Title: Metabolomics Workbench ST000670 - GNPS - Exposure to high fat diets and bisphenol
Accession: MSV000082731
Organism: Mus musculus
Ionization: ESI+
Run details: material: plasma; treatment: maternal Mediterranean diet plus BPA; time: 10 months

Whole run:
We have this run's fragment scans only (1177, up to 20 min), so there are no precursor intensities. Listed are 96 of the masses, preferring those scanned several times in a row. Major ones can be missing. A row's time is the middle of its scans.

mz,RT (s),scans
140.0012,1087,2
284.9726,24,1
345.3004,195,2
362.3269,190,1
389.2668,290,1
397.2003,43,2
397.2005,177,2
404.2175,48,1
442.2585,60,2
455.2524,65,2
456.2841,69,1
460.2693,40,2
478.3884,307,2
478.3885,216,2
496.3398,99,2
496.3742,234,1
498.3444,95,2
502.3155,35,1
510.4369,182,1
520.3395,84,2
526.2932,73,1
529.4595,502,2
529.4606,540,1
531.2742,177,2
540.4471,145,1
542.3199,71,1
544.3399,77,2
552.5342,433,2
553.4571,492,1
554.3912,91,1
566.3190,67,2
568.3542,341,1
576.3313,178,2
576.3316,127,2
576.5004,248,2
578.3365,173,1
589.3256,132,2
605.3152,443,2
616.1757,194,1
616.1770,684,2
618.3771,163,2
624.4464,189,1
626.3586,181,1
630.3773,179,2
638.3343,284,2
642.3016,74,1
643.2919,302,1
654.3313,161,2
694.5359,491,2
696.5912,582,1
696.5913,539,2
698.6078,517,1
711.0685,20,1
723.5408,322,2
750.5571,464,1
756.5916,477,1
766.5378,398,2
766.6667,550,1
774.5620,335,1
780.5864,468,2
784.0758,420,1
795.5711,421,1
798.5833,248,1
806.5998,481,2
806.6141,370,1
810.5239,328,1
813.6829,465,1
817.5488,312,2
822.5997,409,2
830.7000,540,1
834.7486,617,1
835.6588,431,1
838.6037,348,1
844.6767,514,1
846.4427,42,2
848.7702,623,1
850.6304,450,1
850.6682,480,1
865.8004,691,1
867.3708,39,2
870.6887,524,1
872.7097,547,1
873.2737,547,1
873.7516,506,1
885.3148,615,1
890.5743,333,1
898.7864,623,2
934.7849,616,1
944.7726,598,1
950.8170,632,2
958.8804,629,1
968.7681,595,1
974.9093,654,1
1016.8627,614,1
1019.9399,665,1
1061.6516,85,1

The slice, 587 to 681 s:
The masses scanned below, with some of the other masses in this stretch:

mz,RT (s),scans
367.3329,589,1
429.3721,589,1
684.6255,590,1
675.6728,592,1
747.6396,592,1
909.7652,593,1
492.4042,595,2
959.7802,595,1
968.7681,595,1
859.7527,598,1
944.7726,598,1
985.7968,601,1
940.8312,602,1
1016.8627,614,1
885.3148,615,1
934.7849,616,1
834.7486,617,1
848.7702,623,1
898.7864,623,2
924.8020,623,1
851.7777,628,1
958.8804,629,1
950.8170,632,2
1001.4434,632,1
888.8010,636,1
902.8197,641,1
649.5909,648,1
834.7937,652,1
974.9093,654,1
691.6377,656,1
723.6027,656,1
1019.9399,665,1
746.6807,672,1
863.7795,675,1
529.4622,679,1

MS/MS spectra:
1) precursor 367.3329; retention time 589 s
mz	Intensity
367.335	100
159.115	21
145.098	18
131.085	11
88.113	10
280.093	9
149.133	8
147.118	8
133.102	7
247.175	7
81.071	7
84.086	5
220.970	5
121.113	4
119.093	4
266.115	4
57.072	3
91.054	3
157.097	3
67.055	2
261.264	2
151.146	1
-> Low-mass fragments fit 149.133 C11H17+, 133.102 C10H13+, 131.085 C10H11+, 91.054 C7H7+, 88.113 C5H14N+, 67.055 C5H7+. No confident formula. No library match.

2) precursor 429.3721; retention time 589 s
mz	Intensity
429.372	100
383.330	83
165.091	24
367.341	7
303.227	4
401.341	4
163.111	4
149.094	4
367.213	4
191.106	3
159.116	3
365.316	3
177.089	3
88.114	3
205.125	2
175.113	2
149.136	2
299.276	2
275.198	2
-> Ion formula C29H49O2+; adduct and structure open. This scan alone may not settle the call.
Assigned peaks: 429.372 C29H49O2+ precursor; 401.341 C27H45O2+ (C2H4 lost); 383.330 C27H43O+ (C2H6O lost); 165.091 C10H13O2+; 163.111 C11H15O+

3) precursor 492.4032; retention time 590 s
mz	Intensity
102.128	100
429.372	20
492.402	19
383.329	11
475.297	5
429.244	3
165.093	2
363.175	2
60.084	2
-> Tentative formulas, best first: C30H54NO4+ 0.66. Top candidate: [M+H]+ of C30H53NO4. Assuming C30H54NO4+: fragments: 429.372 C29H49O2+, 383.329 C27H43O+, 102.128 C6H16N+. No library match.

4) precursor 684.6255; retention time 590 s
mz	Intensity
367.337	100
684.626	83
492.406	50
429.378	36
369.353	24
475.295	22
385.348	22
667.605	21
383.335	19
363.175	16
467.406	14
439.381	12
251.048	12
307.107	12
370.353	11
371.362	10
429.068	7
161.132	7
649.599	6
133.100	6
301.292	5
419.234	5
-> A weak lead: CE 18:1;O, C45H78O3, [M+NH4]+.

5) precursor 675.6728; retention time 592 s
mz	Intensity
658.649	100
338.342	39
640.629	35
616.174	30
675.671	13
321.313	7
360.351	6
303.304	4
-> Neutral losses: NH3 to 658.649. Tentative formulas, best first: C44H87N2O2+ 0.79; C42H88N2NaO2+ 0.08. Assuming C44H87N2O2+: fragments: 658.649 C44H84NO2+, 338.342 C22H44NO+, 303.304 C22H39+. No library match.

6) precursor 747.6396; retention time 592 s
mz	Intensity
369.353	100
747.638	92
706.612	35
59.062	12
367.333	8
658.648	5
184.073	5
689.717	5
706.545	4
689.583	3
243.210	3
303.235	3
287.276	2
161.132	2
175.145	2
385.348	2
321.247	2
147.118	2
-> Ion formula C49H83N2O3+; adduct and structure open. Another ion of the same compound would help confirm this.
Assigned peaks: 747.638 C49H83N2O3+ precursor; 706.612 C47H80NO3+ (C2H3N lost); 369.353 C27H45+; 367.333 C22H43N2O2+

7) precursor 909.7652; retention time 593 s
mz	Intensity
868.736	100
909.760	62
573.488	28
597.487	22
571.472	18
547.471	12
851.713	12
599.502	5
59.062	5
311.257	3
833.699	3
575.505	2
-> Ion formula probably C57H101N2O6+. Another ion of the same compound would help confirm this.
Assigned peaks: 909.760 C57H101N2O6+ precursor; 868.736 C55H98NO6+ (C2H3N lost); 851.713 C55H95O6+ (C2H6N2 lost)

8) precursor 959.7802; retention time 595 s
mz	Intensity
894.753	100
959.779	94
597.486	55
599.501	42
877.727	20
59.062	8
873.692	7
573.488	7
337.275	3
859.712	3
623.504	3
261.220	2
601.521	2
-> Ion formula probably C61H103N2O6+. Another ion of the same compound would help confirm this.
Assigned peaks: 959.779 C61H103N2O6+ precursor; 894.753 C57H100NO6+ (C4H3N lost); 877.727 C57H97O6+ (C4H6N2 lost); 873.692 C57H93O6+ (C4H10N2 lost)

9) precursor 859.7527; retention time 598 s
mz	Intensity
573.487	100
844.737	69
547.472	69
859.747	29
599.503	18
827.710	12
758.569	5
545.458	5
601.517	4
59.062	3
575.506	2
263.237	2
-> Ion formula probably C53H99N2O6+. Another ion of the same compound would help confirm this.
Assigned peaks: 859.747 C53H99N2O6+ precursor; 545.458 C35H61O4+

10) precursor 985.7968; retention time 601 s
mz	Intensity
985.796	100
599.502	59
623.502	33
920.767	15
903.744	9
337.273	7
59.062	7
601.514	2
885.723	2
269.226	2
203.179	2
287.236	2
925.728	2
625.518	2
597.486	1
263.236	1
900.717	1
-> Ion formula probably C63H105N2O6+. Another ion of the same compound would help confirm this.
Assigned peaks: 985.796 C63H105N2O6+ precursor; 920.767 C59H102NO6+ (C4H3N lost); 903.744 C59H99O6+ (C4H6N2 lost); 337.273 C21H37O3+

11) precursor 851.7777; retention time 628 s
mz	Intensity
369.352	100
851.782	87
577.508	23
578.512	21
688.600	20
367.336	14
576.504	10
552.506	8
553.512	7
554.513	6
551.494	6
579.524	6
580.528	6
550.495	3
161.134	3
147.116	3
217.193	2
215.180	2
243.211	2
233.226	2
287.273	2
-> Ion formula probably C52H103N2O6+. Another ion of the same compound would help confirm this.
Assigned peaks: 851.782 C52H103N2O6+ precursor; 580.528 C36H70NO4+; 578.512 C36H68NO4+; 577.508 C36H67NO4+•; 554.513 C34H68NO4+; 369.352 C27H45+; 367.336 C27H43+

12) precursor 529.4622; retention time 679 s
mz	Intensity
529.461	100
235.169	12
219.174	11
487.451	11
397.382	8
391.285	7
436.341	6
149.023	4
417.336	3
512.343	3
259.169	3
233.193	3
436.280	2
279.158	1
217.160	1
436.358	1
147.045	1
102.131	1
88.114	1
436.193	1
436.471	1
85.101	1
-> Neutral losses: C2H2O to 487.451. Tentative formulas, best first: C35H61O3+ 0.73. Top candidate: [M+H]+ of C35H60O3. Assuming C35H61O3+: peaks explained: 487.451 C33H59O2+, 417.336 C27H45O3+, 397.382 C29H49+, 259.169 C17H23O2+, 235.169 C15H23O2+, 219.174 C15H23O+, 217.160 C15H21O+, 149.023 C8H5O3+, 147.045 C9H7O2+, 85.101 C6H13+. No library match.

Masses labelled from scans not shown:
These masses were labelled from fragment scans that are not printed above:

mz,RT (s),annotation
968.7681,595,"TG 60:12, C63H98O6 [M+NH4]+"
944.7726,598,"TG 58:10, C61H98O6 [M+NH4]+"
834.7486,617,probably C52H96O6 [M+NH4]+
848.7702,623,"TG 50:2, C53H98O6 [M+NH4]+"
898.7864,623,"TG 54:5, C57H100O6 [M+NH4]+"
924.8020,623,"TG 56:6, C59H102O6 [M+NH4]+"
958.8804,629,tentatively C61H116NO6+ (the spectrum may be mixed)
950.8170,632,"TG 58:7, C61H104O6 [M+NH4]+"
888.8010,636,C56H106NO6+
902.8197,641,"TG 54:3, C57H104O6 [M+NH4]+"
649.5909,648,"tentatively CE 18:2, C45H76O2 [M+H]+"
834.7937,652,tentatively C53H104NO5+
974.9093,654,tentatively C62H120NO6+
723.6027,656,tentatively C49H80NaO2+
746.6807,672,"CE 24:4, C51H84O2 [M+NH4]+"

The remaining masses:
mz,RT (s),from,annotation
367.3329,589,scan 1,unknown
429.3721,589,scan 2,probably C29H49O2+
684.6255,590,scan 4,"tentatively CE 18:1;O, C45H78O3 [M+NH4]+"
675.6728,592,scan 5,unknown
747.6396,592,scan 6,probably C49H83N2O3+
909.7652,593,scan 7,tentatively C57H101N2O6+
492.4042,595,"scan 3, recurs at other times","unknown (perhaps background, or a peak's tail)"
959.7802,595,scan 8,tentatively C61H103N2O6+
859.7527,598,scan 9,tentatively C53H99N2O6+
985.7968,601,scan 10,tentatively C63H105N2O6+
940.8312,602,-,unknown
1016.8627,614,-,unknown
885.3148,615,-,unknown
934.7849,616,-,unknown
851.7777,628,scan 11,tentatively C52H103N2O6+
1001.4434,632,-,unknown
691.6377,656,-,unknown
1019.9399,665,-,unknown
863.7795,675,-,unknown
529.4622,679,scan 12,unknown